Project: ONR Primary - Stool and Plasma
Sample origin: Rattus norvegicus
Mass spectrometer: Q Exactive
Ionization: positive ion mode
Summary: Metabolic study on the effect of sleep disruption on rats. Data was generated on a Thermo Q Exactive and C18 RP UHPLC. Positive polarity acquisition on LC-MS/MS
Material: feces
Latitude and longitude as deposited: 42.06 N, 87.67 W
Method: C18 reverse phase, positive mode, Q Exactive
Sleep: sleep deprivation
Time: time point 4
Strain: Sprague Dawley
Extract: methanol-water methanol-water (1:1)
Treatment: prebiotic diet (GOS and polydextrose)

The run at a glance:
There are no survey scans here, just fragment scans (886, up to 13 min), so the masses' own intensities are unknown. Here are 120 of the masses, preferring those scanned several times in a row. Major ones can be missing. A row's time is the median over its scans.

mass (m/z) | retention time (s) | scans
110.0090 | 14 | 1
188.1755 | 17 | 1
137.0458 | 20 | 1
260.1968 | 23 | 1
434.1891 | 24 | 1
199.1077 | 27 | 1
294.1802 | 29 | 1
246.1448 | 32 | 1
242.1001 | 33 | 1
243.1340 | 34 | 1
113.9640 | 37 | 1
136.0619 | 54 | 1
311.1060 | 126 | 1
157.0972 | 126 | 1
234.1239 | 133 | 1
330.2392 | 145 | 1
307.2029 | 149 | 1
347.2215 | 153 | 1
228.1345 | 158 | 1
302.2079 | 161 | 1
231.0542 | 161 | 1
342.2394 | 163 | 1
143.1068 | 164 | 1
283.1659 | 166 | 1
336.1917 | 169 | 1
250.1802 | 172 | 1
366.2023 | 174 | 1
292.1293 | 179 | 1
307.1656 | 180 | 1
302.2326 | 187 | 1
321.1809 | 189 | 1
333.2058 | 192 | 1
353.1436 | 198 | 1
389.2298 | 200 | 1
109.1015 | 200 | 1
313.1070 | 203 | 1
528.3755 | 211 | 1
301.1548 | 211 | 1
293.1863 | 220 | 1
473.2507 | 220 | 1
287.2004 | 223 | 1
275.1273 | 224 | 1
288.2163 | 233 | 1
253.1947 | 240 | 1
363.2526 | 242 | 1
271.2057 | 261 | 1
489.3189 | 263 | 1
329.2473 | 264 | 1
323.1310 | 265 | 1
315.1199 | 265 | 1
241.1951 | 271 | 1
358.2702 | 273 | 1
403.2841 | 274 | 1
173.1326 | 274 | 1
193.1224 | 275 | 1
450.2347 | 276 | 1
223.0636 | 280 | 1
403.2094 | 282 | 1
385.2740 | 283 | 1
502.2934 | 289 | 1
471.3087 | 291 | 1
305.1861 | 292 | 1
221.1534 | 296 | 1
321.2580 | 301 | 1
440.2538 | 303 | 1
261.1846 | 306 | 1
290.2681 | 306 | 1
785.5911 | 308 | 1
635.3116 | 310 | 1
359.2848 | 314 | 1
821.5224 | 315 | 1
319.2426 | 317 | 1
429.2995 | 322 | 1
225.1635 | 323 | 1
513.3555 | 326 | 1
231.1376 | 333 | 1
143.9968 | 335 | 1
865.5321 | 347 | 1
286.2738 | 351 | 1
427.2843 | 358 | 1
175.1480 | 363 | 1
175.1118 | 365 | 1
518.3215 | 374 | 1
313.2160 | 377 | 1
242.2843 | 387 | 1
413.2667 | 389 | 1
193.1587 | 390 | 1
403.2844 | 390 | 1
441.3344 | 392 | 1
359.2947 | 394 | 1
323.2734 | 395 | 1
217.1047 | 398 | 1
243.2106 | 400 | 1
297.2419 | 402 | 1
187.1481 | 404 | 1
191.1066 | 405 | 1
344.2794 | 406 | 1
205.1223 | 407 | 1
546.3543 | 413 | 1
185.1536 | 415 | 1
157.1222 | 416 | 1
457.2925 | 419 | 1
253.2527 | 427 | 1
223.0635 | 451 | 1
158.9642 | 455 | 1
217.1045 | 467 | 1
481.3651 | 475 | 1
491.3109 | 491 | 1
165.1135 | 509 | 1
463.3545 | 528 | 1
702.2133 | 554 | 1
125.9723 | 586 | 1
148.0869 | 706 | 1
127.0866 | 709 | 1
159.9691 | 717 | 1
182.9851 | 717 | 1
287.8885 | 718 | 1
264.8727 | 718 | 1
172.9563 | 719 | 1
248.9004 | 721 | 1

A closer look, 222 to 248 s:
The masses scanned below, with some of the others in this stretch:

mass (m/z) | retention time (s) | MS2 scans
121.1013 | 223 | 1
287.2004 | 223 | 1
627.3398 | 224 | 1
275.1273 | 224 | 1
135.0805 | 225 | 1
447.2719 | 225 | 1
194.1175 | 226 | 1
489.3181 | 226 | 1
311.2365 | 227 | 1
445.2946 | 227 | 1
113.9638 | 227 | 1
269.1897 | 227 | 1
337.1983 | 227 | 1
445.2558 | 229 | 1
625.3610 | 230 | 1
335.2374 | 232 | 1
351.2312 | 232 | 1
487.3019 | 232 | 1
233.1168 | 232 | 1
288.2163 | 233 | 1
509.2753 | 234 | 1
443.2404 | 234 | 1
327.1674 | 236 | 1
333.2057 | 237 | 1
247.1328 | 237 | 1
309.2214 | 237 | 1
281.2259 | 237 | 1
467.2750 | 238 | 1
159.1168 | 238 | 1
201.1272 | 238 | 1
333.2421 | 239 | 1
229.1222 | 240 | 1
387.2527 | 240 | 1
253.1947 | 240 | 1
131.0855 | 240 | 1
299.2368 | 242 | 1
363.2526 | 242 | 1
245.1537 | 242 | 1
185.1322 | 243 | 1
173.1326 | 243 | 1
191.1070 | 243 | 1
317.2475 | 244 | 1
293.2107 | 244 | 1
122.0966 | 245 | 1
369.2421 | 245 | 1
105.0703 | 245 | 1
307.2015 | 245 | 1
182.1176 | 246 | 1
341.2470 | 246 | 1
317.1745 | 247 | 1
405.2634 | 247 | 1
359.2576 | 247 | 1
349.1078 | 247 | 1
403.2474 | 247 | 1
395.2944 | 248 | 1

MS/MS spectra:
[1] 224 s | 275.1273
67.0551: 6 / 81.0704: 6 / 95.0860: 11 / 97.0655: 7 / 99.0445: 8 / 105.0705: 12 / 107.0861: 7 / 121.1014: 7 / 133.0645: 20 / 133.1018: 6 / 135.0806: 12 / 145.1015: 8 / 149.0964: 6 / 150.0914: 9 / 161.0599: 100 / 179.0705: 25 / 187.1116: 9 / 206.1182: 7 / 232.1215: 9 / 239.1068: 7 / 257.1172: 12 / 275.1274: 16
Composition C16H19O4+; not identified further.
Peaks: 67.0551 C5H7+; 81.0704 C6H9+; 95.0860 C7H11+; 97.0655 C6H9O+; 99.0445 C5H7O2+; 105.0705 C8H9+; 107.0861 C8H11+; 121.1014 C9H13+; 133.0645 C9H9O+; 133.1018 C10H13+; 135.0806 C9H11O+; 145.1015 C11H13+; 149.0964 C10H13O+; 161.0599 C10H9O2+; 179.0705 C10H11O3+ (C6H8O lost); 187.1116 C13H15O+ (C3H4O3 lost); 239.1068 C16H15O2+ (2 H2O lost); 257.1172 C16H17O3+ (H2O lost); 275.1274 C16H19O4+ (precursor)

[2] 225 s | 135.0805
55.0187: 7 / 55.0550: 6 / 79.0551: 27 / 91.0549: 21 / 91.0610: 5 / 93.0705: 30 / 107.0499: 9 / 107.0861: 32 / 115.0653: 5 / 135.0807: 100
Composition C9H11O+; not identified further.
Peaks: 55.0187 C3H3O+ (C6H8 lost); 55.0550 C4H7+ (C5H4O lost); 79.0551 C6H7+ (C3H4O lost); 91.0549 C7H7+ (C2H4O lost); 93.0705 C7H9+ (C2H2O lost); 107.0499 C7H7O+ (C2H4 lost); 107.0861 C8H11+ (CO lost); 135.0807 C9H11O+ (precursor)
Possible structures for C9H12O2 [M+H-H2O]+ (probability): 3a-hydroxy-5,6,7,7a-tetrahydro-4H-inden-1-one, O=C1C=CC2(O)CCCCC12 0.05; 7-hydroxy-3a,4,5,6,7,7a-hexahydroinden-1-one, O=C1C=CC2CCCC(O)C12 0.03; 3-(cyclohexen-1-yl)prop-2-enoic acid, O=C(O)C=CC1=CCCCC1 0.03; something else 0.89

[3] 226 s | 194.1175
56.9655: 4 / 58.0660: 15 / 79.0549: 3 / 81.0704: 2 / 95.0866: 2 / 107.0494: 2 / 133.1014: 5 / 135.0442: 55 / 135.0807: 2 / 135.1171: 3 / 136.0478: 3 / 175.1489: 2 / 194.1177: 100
Composition C11H16NO2+; not identified further.
Peaks: 58.0660 C3H8N+; 79.0549 C6H7+; 81.0704 C6H9+; 107.0494 C7H7O+ (C4H9NO lost); 133.1014 C10H13+ (CH3NO2 lost); 135.0442 C8H7O2+ (C3H9N lost); 135.1171 C10H15+ (CHNO2 lost); 194.1177 C11H16NO2+ (precursor)

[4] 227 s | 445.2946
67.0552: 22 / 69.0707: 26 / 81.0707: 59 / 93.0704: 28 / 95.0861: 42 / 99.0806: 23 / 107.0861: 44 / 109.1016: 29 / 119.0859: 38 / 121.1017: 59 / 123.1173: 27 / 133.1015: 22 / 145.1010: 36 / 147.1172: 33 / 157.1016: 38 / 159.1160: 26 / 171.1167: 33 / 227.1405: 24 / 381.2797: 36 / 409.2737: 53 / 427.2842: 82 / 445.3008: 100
Composition C27H41O5+; not identified further.
Peaks: 67.0552 C5H7+; 69.0707 C5H9+; 81.0707 C6H9+; 93.0704 C7H9+; 95.0861 C7H11+; 99.0806 C6H11O+; 107.0861 C8H11+; 109.1016 C8H13+; 119.0859 C9H11+; 121.1017 C9H13+; 123.1173 C9H15+; 133.1015 C10H13+; 145.1010 C11H13+; 147.1172 C11H15+; 157.1016 C12H13+; 171.1167 C13H15+; 381.2797 C26H37O2+ (CH2O2 + H2O lost); 409.2737 C27H37O3+ (2 H2O lost); 427.2842 C27H39O4+ (H2O lost); 445.3008 C27H41O5+ (precursor)

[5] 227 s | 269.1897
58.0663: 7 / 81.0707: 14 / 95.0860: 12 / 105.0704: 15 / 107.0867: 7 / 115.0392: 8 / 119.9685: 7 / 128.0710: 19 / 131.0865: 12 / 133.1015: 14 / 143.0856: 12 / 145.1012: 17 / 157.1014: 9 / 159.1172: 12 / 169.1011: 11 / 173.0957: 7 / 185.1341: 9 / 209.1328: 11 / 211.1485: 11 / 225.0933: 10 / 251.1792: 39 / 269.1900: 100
Composition C19H25O+; not identified further.
Peaks: 81.0707 C6H9+; 95.0860 C7H11+; 105.0704 C8H9+; 107.0867 C8H11+; 131.0865 C10H11+; 133.1015 C10H13+; 143.0856 C11H11+; 145.1012 C11H13+; 157.1014 C12H13+; 159.1172 C12H15+; 169.1011 C13H13+; 173.0957 C12H13O+ (C7H12 lost); 209.1328 C16H17+ (C3H8O lost); 211.1485 C16H19+ (C3H6O lost); 251.1792 C19H23+ (H2O lost); 269.1900 C19H25O+ (precursor)
Possible structures (probability): CC12C=CC(O)CC1=CCC1C2CCC2(C)C(=O)CCC12 as [M+H-H2O]+ 0.19; CC12CCC3C(=CC=C4C=CCCC43C)C1CCC2=O as [M+H]+ 0.07; 7a hydroxy dhea, CC12CCC3C(C(O)C=C4CC(O)CCC43C)C1CCC2=O as [M+H-2H2O]+ 0.06; something else 0.68

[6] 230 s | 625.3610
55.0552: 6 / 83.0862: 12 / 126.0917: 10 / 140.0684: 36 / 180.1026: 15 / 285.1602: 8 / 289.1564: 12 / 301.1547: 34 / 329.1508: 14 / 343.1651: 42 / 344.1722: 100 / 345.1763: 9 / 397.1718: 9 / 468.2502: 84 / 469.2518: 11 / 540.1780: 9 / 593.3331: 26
Ion C34H49N4O7+, likely [M+H]+ of C34H48N4O7; structure open.
Peaks: 55.0552 C4H7+; 83.0862 C6H11+; 126.0917 C7H12NO+; 180.1026 C10H14NO2+; 285.1602 C17H21N2O2+; 289.1564 C16H21N2O3+; 301.1547 C17H21N2O3+; 329.1508 C18H21N2O4+; 343.1651 C19H23N2O4+; 344.1722 C16H26NO7+; 397.1718 C17H25N4O7+; 468.2502 C26H34N3O5+; 593.3331 C33H45N4O6+ (CH4O lost)

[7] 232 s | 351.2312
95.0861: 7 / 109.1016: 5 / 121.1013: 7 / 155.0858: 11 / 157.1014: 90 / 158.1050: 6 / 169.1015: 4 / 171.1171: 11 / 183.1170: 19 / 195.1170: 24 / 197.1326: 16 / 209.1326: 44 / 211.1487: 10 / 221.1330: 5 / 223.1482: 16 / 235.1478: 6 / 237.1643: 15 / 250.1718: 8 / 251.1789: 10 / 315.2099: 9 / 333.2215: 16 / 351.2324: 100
Composition C24H31O2+; not identified further.
Peaks: 95.0861 C7H11+; 109.1016 C8H13+; 121.1013 C9H13+; 155.0858 C12H11+; 157.1014 C12H13+; 169.1015 C13H13+; 171.1171 C13H15+; 183.1170 C14H15+; 195.1170 C15H15+; 197.1326 C15H17+; 209.1326 C16H17+; 211.1487 C16H19+; 221.1330 C17H17+; 223.1482 C17H19+; 235.1478 C18H19+; 237.1643 C18H21+; 333.2215 C24H29O+ (H2O lost); 351.2324 C24H31O2+ (precursor)

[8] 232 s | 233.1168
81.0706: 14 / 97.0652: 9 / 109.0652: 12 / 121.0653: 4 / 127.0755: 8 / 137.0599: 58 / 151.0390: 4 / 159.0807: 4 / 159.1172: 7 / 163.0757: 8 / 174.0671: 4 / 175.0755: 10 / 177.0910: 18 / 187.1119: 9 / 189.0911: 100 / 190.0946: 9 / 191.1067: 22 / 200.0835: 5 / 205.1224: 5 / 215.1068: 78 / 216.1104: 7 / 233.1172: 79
Composition C14H17O3+; not identified further.
Peaks: 81.0706 C6H9+; 97.0652 C6H9O+; 109.0652 C7H9O+; 127.0755 C7H11O2+; 137.0599 C8H9O2+ (C6H8O lost); 151.0390 C8H7O3+ (C6H10 lost); 159.0807 C11H11O+ (C3H6O2 lost); 159.1172 C12H15+ (C2H2O3 lost); 163.0757 C10H11O2+ (C4H6O lost); 175.0755 C11H11O2+ (C3H6O lost); 177.0910 C11H13O2+ (C3H4O lost); 187.1119 C13H15O+ (CH2O2 lost); 189.0911 C12H13O2+ (C2H4O lost); 191.1067 C12H15O2+ (C2H2O lost); 205.1224 C13H17O2+ (CO lost); 215.1068 C14H15O2+ (H2O lost); 233.1172 C14H17O3+ (precursor)

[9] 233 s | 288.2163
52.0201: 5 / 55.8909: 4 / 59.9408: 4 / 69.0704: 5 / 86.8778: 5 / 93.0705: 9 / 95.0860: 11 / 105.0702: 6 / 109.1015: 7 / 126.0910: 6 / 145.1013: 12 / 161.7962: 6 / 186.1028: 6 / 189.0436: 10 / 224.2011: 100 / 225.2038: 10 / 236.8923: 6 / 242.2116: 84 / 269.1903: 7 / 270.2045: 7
Composition C15H30NO4+; not identified further. Likely class: Carboxylic acids and derivatives.
Peaks: 69.0704 C5H9+; 93.0705 C7H9+; 95.0860 C7H11+; 105.0702 C8H9+; 109.1015 C8H13+; 126.0910 C7H12NO+; 145.1013 C11H13+; 224.2011 C14H26NO+ (CH2O2 + H2O lost); 242.2116 C14H28NO2+ (CH2O2 lost)

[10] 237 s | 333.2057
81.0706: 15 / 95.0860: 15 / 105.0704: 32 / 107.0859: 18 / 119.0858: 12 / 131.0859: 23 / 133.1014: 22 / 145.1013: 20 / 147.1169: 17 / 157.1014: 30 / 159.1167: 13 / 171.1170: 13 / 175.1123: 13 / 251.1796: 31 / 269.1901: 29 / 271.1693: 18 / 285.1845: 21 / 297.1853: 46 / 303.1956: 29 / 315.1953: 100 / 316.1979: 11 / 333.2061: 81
Level 3: related to the [M+H]+ ion of 14-Hydroxy-Parthenolide, C=C1C(=O)OC2C1CCC(CO)=CCCC1(C)OC21, with +C5H8 (+68.0626 Da). Formula C20H28O4, [M+H]+. The formula is firmer than the structure.
Peaks: 81.0706 C6H9+; 105.0704 C8H9+; 107.0859 C8H11+; 119.0858 C9H11+; 131.0859 C10H11+; 133.1014 C10H13+; 145.1013 C11H13+; 147.1169 C11H15+; 157.1014 C12H13+; 159.1167 C12H15+; 171.1170 C13H15+; 175.1123 C12H15O+; 251.1796 C19H23+; 269.1901 C19H25O+ (CH2O2 + H2O lost); 297.1853 C20H25O2+ (2 H2O lost); 303.1956 C19H27O3+ (CH2O lost); 315.1953 C20H27O3+ (H2O lost); 333.2061 C20H29O4+ (precursor)

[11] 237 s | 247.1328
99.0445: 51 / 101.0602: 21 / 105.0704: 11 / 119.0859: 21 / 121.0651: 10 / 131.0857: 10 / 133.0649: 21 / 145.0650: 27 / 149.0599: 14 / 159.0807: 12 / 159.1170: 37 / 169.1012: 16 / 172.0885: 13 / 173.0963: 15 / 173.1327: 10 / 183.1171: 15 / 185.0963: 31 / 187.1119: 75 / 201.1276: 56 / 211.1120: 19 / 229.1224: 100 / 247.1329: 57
Composition C15H19O3+; not identified further.
Peaks: 99.0445 C5H7O2+; 101.0602 C5H9O2+; 105.0704 C8H9+; 119.0859 C9H11+; 121.0651 C8H9O+; 131.0857 C10H11+; 133.0649 C9H9O+; 145.0650 C10H9O+; 149.0599 C9H9O2+ (C6H10O lost); 159.0807 C11H11O+ (C4H8O2 lost); 159.1170 C12H15+ (C3H4O3 lost); 169.1012 C13H13+ (C2H6O3 lost); 172.0885 C12H12O+•; 173.0963 C12H13O+ (C3H6O2 lost); 173.1327 C13H17+ (C2H2O3 lost); 183.1171 C14H15+ (CH2O2 + H2O lost); 185.0963 C13H13O+ (C2H6O2 lost); 187.1119 C13H15O+ (C2H4O2 lost); 201.1276 C14H17O+ (CH2O2 lost); 211.1120 C15H15O+ (2 H2O lost); 229.1224 C15H17O2+ (H2O lost); 247.1329 C15H19O3+ (precursor)

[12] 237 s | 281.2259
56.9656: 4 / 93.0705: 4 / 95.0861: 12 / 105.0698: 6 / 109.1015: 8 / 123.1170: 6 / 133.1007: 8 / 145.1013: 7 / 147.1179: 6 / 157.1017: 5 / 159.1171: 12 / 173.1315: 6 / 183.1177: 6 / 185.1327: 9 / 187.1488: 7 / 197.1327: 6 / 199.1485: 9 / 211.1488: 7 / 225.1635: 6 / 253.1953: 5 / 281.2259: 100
Composition C21H29+; not identified further.
Peaks: 93.0705 C7H9+; 95.0861 C7H11+; 105.0698 C8H9+; 109.1015 C8H13+; 123.1170 C9H15+; 133.1007 C10H13+; 145.1013 C11H13+; 147.1179 C11H15+; 157.1017 C12H13+; 159.1171 C12H15+; 183.1177 C14H15+ (C7H14 lost); 185.1327 C14H17+ (C7H12 lost); 187.1488 C14H19+ (C7H10 lost); 197.1327 C15H17+ (C6H12 lost); 199.1485 C15H19+ (C6H10 lost); 211.1488 C16H19+ (C5H10 lost); 225.1635 C17H21+ (C4H8 lost); 253.1953 C19H25+ (C2H4 lost); 281.2259 C21H29+ (precursor)

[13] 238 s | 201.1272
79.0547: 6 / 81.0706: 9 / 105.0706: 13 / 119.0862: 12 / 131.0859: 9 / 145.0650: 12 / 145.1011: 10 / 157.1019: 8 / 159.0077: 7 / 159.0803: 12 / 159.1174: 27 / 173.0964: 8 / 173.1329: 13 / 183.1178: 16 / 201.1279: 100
Composition C14H17O+; not identified further.
Peaks: 79.0547 C6H7+; 81.0706 C6H9+; 105.0706 C8H9+ (C6H8O lost); 119.0862 C9H11+ (C5H6O lost); 131.0859 C10H11+ (C4H6O lost); 145.0650 C10H9O+ (C4H8 lost); 145.1011 C11H13+ (C3H4O lost); 157.1019 C12H13+ (C2H4O lost); 159.0803 C11H11O+ (C3H6 lost); 159.1174 C12H15+ (C2H2O lost); 173.0964 C12H13O+ (C2H4 lost); 173.1329 C13H17+ (CO lost); 183.1178 C14H15+ (H2O lost); 201.1279 C14H17O+ (precursor)

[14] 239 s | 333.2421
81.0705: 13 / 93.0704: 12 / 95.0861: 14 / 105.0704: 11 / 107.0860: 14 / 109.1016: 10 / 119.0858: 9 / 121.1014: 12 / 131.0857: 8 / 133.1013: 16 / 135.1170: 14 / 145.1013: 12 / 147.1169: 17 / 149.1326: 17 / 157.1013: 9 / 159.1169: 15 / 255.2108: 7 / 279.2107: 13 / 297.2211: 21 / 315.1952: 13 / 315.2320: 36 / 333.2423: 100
Ion C21H33O3+, likely [M+H]+ of C21H32O3; structure open. Likely class: Steroids and steroid derivatives.
Peaks: 81.0705 C6H9+; 93.0704 C7H9+; 95.0861 C7H11+; 105.0704 C8H9+; 107.0860 C8H11+; 109.1016 C8H13+; 119.0858 C9H11+; 121.1014 C9H13+; 131.0857 C10H11+; 133.1013 C10H13+; 135.1170 C10H15+; 145.1013 C11H13+; 147.1169 C11H15+; 149.1326 C11H17+; 157.1013 C12H13+; 159.1169 C12H15+; 255.2108 C19H27+ (C2H6O3 lost); 279.2107 C21H27+ (3 H2O lost); 297.2211 C21H29O+ (2 H2O lost); 315.2320 C21H31O2+ (H2O lost); 333.2423 C21H33O3+ (precursor)
Possible structures for C21H32O3 [M+H]+ (probability): Alfaxalone, CC(=O)C1CCC2C3CCC4CC(O)CCC4(C)C3C(=O)CC12C 0.43; CC12CCC(O)CC1CCC1C2=CCC2(C)C(C(=O)CO)CCC12 0.15; CC(=O)C12OC1CC1C3CCC4CC(O)CCC4(C)C3CCC12C 0.04; CC12CC3OC3CC1CCC1C2CCC2(C)C(C(=O)CO)CCC12 0.03; something else 0.35

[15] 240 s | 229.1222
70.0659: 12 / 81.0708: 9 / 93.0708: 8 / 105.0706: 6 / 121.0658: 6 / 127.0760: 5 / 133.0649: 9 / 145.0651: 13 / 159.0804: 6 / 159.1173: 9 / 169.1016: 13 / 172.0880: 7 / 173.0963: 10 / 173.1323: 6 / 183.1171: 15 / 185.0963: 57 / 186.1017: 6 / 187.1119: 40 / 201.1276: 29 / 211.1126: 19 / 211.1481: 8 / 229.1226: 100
Formula only (level 4): ion C15H17O2+; adduct uncertain.
Peaks: 81.0708 C6H9+; 93.0708 C7H9+; 105.0706 C8H9+; 121.0658 C8H9O+; 127.0760 C7H11O2+; 133.0649 C9H9O+ (C6H8O lost); 145.0651 C10H9O+ (C5H8O lost); 159.0804 C11H11O+ (C4H6O lost); 159.1173 C12H15+ (C3H2O2 lost); 169.1016 C13H13+ (C2H4O2 lost); 172.0880 C12H12O+•; 173.0963 C12H13O+ (C3H4O lost); 173.1323 C13H17+ (C2O2 lost); 183.1171 C14H15+ (CH2O2 lost); 185.0963 C13H13O+ (C2H4O lost); 187.1119 C13H15O+ (C2H2O lost); 201.1276 C14H17O+ (CO lost); 211.1126 C15H15O+ (H2O lost); 229.1226 C15H17O2+ (precursor)

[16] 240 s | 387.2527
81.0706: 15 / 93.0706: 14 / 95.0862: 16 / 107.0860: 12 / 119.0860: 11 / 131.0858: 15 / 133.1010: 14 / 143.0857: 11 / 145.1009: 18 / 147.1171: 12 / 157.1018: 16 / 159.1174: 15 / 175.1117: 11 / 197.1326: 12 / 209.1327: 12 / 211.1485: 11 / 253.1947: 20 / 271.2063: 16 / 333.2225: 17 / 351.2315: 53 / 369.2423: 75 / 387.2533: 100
Composition C24H35O4+; not identified further.
Peaks: 81.0706 C6H9+; 93.0706 C7H9+; 95.0862 C7H11+; 107.0860 C8H11+; 119.0860 C9H11+; 131.0858 C10H11+; 133.1010 C10H13+; 143.0857 C11H11+; 145.1009 C11H13+; 147.1171 C11H15+; 157.1018 C12H13+; 159.1174 C12H15+; 175.1117 C12H15O+; 197.1326 C15H17+; 209.1327 C16H17+; 211.1485 C16H19+; 253.1947 C19H25+; 271.2063 C19H27O+; 333.2225 C24H29O+ (3 H2O lost); 351.2315 C24H31O2+ (2 H2O lost); 369.2423 C24H33O3+ (H2O lost); 387.2533 C24H35O4+ (precursor)
Possible structures (probability): 6,7-diketolithocholic acid, CC(CCC(=O)O)C1CCC2C3C(=O)C(=O)C4CC(O)CCC4(C)C3CCC12C as [M+H-H2O]+ 0.08; CC(C=CC(=O)O)C1CCC2C3C(=O)C=C4CC(O)CCC4(C)C3CCC12C as [M+H]+ (in silico) 0.06; 1,7-Dioxo-5beta-chol-2-en-24-oic acid, CC(CCC(=O)O)C1CCC2C3C(=O)CC4CC=CC(=O)C4(C)C3CCC12C as [M+H]+ 0.04; something else 0.82

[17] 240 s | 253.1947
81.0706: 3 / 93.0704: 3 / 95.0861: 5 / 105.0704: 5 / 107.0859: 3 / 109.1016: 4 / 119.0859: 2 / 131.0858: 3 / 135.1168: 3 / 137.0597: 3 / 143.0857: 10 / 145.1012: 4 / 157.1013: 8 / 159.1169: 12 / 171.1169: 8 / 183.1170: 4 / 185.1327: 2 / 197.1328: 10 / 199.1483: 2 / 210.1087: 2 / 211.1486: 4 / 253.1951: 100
Composition C19H25+; not identified further.
Peaks: 81.0706 C6H9+; 93.0704 C7H9+; 95.0861 C7H11+; 105.0704 C8H9+; 107.0859 C8H11+; 109.1016 C8H13+; 119.0859 C9H11+; 131.0858 C10H11+; 135.1168 C10H15+; 143.0857 C11H11+; 145.1012 C11H13+; 157.1013 C12H13+ (C7H12 lost); 159.1169 C12H15+ (C7H10 lost); 171.1169 C13H15+ (C6H10 lost); 183.1170 C14H15+ (C5H10 lost); 185.1327 C14H17+ (C5H8 lost); 197.1328 C15H17+ (C4H8 lost); 199.1483 C15H19+ (C4H6 lost); 211.1486 C16H19+ (C3H6 lost); 253.1951 C19H25+ (precursor)
Possible structures (probability): Dehydroepiandrosterone, CC12CCC3C(CC=C4CC(O)CCC43C)C1CCC2=O as [M+H-2H2O]+ 0.22; Cc1ccc2c(c1)C(O)CC1C2CCC2(C)CCCC12 as [M+H-H2O]+ 0.03; something else 0.75

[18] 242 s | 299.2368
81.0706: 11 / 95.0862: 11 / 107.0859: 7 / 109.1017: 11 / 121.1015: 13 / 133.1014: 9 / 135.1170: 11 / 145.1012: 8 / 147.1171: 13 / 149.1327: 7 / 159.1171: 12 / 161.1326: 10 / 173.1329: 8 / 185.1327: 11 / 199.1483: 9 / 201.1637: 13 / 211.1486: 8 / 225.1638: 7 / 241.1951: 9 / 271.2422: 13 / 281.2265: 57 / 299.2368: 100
Composition C21H31O+; not identified further. Likely class: Steroids and steroid derivatives.
Peaks: 81.0706 C6H9+; 95.0862 C7H11+; 107.0859 C8H11+; 109.1017 C8H13+; 121.1015 C9H13+; 133.1014 C10H13+; 135.1170 C10H15+; 145.1012 C11H13+; 147.1171 C11H15+; 149.1327 C11H17+; 159.1171 C12H15+; 161.1326 C12H17+; 173.1329 C13H17+; 185.1327 C14H17+; 199.1483 C15H19+; 201.1637 C15H21+ (C6H10O lost); 211.1486 C16H19+ (C5H12O lost); 225.1638 C17H21+ (C4H10O lost); 241.1951 C18H25+ (C3H6O lost); 271.2422 C20H31+ (CO lost); 281.2265 C21H29+ (H2O lost); 299.2368 C21H31O+ (precursor)

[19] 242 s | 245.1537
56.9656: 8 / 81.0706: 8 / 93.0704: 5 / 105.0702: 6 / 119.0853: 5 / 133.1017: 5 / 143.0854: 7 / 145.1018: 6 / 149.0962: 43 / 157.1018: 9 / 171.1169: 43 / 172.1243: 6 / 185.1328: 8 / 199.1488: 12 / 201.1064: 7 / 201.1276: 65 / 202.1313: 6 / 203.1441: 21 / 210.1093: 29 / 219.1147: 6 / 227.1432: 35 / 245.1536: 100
Composition C16H21O2+; not identified further.
Peaks: 81.0706 C6H9+; 93.0704 C7H9+; 105.0702 C8H9+; 119.0853 C9H11+; 133.1017 C10H13+; 143.0854 C11H11+; 145.1018 C11H13+; 149.0962 C10H13O+ (C6H8O lost); 157.1018 C12H13+ (C4H8O2 lost); 171.1169 C13H15+ (C3H6O2 lost); 185.1328 C14H17+ (C2H4O2 lost); 199.1488 C15H19+ (CH2O2 lost); 201.1276 C14H17O+ (C2H4O lost); 203.1441 C14H19O+ (C2H2O lost); 227.1432 C16H19O+ (H2O lost); 245.1536 C16H21O2+ (precursor)

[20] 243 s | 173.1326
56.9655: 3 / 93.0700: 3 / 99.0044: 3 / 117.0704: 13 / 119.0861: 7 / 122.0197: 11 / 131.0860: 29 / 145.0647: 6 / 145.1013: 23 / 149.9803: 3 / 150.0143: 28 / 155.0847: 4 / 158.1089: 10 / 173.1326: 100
Composition C13H17+; not identified further.
Peaks: 93.0700 C7H9+ (C6H8 lost); 117.0704 C9H9+ (C4H8 lost); 119.0861 C9H11+ (C4H6 lost); 131.0860 C10H11+ (C3H6 lost); 145.1013 C11H13+ (C2H4 lost); 158.1089 C12H14+•; 173.1326 C13H17+ (precursor)
Possible structures (probability): 4,6,7-trimethyl-1,2,3,4-tetrahydronaphthalen-1-ol, Cc1cc2c(cc1C)C(O)CCC2C as [M+H-H2O]+ 0.05; 2,2,4,7-tetramethyl-1,3-dihydroinden-1-ol, Cc1ccc(C)c2c1CC(C)(C)C2O as [M+H-H2O]+ 0.04; 1,1,6-Trimethyl-1,2-dihydronaphthalene, Cc1ccc2c(c1)C=CCC2(C)C as [M+H]+ 0.03; something else 0.88

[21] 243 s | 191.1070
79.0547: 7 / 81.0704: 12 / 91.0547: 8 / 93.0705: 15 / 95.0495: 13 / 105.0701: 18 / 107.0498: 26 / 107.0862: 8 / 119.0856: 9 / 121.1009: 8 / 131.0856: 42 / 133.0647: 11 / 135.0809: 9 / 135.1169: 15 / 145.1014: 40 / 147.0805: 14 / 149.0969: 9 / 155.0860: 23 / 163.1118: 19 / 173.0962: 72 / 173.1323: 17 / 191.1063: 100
Composition C12H15O2+; not identified further.
Peaks: 79.0547 C6H7+; 81.0704 C6H9+; 91.0547 C7H7+; 93.0705 C7H9+ (C5H6O2 lost); 95.0495 C6H7O+ (C6H8O lost); 105.0701 C8H9+ (C4H6O2 lost); 107.0498 C7H7O+ (C5H8O lost); 107.0862 C8H11+ (C4H4O2 lost); 119.0856 C9H11+ (C3H4O2 lost); 121.1009 C9H13+ (C3H2O2 lost); 131.0856 C10H11+ (C2H4O2 lost); 133.0647 C9H9O+ (C3H6O lost); 135.0809 C9H11O+ (C3H4O lost); 135.1169 C10H15+ (C2O2 lost); 145.1014 C11H13+ (CH2O2 lost); 147.0805 C10H11O+ (C2H4O lost); 149.0969 C10H13O+ (C2H2O lost); 155.0860 C12H11+ (2 H2O lost); 163.1118 C11H15O+ (CO lost); 173.0962 C12H13O+ (H2O lost); 191.1063 C12H15O2+ (precursor)
Possible structures (probability): CCC=Cc1oc(O)c2c1CCC=C2 as [M+H]+ 0.09; O=C1CC2CCC(=O)C2CC=CCCO1 as [M+H-H2O]+ 0.05; O=C(O)CCCCCCC1=CC=CC1=O as [M+H-H2O]+ (in silico) 0.04; something else 0.82

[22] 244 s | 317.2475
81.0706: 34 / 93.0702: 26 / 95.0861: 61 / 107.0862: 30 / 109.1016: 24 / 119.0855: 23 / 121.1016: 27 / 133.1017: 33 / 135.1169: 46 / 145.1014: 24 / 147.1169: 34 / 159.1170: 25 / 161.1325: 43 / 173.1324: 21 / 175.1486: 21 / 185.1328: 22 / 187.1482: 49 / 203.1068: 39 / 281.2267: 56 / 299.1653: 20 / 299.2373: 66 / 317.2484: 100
Composition C21H33O2+; not identified further.
Peaks: 81.0706 C6H9+; 93.0702 C7H9+; 95.0861 C7H11+; 107.0862 C8H11+; 109.1016 C8H13+; 119.0855 C9H11+; 121.1016 C9H13+; 133.1017 C10H13+; 135.1169 C10H15+; 145.1014 C11H13+; 147.1169 C11H15+; 159.1170 C12H15+; 161.1325 C12H17+; 173.1324 C13H17+; 175.1486 C13H19+; 185.1328 C14H17+; 187.1482 C14H19+; 203.1068 C13H15O2+; 281.2267 C21H29+ (2 H2O lost); 299.2373 C21H31O+ (H2O lost); 317.2484 C21H33O2+ (precursor)
Possible structures for C21H32O2 [M+H]+ (probability): CC(=O)C1=CCC2C3CCC4CC(O)CCC4(C)C3CCC12C 0.07; pregn-20-yne-3,17-diol, (3alpha,5beta,17alpha)-, C#CC1(O)CCC2C3CCC4CC(O)CCC4(C)C3CCC21C 0.03; something else 0.90

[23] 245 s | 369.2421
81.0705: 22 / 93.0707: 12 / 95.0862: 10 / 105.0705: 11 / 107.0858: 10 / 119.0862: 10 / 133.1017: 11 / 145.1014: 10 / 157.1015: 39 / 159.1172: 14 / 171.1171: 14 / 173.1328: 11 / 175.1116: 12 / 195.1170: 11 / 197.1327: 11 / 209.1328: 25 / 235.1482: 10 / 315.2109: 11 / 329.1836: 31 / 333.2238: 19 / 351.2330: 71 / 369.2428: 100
Composition C24H33O3+; not identified further.
Peaks: 81.0705 C6H9+; 93.0707 C7H9+; 95.0862 C7H11+; 105.0705 C8H9+; 107.0858 C8H11+; 119.0862 C9H11+; 133.1017 C10H13+; 145.1014 C11H13+; 157.1015 C12H13+; 159.1172 C12H15+; 171.1171 C13H15+; 173.1328 C13H17+; 175.1116 C12H15O+; 195.1170 C15H15+; 197.1327 C15H17+; 209.1328 C16H17+; 235.1482 C18H19+; 315.2109 C24H27+ (3 H2O lost); 351.2330 C24H31O2+ (H2O lost); 369.2428 C24H33O3+ (precursor)

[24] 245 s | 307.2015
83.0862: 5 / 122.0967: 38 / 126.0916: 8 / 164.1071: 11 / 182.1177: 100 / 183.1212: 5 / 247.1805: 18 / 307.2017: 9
Best ion formula, uncertain: C17H27N2O3+.
Peaks: 83.0862 C6H11+; 122.0967 C8H12N+; 126.0916 C7H12NO+; 164.1071 C10H14NO+; 182.1177 C10H16NO2+; 247.1805 C15H23N2O+ (C2H4O2 lost); 307.2017 C17H27N2O3+ (precursor)

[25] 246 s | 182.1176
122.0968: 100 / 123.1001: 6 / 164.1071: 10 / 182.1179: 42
Composition C10H16NO2+; not identified further.
Peaks: 122.0968 C8H12N+ (C2H4O2 lost); 164.1071 C10H14NO+ (H2O lost); 182.1179 C10H16NO2+ (precursor)

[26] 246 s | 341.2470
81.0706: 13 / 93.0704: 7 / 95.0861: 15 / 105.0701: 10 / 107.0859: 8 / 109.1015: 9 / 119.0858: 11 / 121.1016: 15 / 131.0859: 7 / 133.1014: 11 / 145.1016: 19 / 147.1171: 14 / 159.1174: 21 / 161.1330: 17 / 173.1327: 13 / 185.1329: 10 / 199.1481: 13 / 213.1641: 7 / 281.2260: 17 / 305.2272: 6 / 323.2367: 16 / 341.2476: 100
Composition C23H33O2+; not identified further.
Peaks: 81.0706 C6H9+; 93.0704 C7H9+; 95.0861 C7H11+; 105.0701 C8H9+; 107.0859 C8H11+; 109.1015 C8H13+; 119.0858 C9H11+; 121.1016 C9H13+; 131.0859 C10H11+; 133.1014 C10H13+; 145.1016 C11H13+; 147.1171 C11H15+; 159.1174 C12H15+; 161.1330 C12H17+; 173.1327 C13H17+; 185.1329 C14H17+; 199.1481 C15H19+; 213.1641 C16H21+; 281.2260 C21H29+ (C2H4O2 lost); 305.2272 C23H29+ (2 H2O lost); 323.2367 C23H31O+ (H2O lost); 341.2476 C23H33O2+ (precursor)

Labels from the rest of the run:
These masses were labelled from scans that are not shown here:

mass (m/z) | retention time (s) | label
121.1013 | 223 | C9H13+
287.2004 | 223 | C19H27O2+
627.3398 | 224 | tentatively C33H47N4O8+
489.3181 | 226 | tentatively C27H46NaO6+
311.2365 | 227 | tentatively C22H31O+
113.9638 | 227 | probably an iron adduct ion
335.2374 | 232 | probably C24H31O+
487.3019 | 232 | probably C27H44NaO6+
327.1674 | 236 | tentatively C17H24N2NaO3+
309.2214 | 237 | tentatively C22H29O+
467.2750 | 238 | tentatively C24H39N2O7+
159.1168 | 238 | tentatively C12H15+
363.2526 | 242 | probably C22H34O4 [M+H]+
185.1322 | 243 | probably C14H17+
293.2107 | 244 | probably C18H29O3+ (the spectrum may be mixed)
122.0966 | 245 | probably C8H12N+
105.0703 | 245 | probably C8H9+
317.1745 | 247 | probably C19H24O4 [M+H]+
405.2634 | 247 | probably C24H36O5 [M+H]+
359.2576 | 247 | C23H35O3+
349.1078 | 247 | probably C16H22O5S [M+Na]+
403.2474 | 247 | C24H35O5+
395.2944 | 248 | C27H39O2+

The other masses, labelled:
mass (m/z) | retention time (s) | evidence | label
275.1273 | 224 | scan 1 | C16H19O4+
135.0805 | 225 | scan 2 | C9H11O+
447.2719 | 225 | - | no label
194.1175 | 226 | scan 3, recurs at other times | C11H16NO2+ (perhaps background, or a peak's tail)
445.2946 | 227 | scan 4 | C27H41O5+
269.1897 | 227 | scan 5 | C19H25O+
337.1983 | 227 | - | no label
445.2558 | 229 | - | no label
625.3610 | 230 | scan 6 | probably C34H48N4O7 [M+H]+
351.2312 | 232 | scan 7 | C24H31O2+
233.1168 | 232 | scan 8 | C14H17O3+
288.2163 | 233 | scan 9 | C15H30NO4+
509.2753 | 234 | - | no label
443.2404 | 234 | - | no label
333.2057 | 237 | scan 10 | probably C20H28O4 [M+H]+
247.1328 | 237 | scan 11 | C15H19O3+
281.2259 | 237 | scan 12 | C21H29+
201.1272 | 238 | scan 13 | C14H17O+
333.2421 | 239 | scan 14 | probably C21H32O3 [M+H]+
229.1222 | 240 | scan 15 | C15H17O2+
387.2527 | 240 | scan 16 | C24H35O4+
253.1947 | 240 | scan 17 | C19H25+
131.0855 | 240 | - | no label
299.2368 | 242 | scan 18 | C21H31O+
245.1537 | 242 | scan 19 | C16H21O2+
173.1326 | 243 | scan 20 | C13H17+
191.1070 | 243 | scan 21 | C12H15O2+
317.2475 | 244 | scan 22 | C21H33O2+
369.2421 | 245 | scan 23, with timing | probably [M+H-2H2O]+ of the molecule that gives 405.2634 (C24H36O5)
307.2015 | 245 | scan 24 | tentatively C17H27N2O3+
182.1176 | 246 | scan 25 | C10H16NO2+
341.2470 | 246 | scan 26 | C23H33O2+

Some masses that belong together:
- At 247 s, 2 masses probably come from one molecule, C24H36O5: 405.2634 [M+H]+ and 369.2421 [M+H-2H2O]+.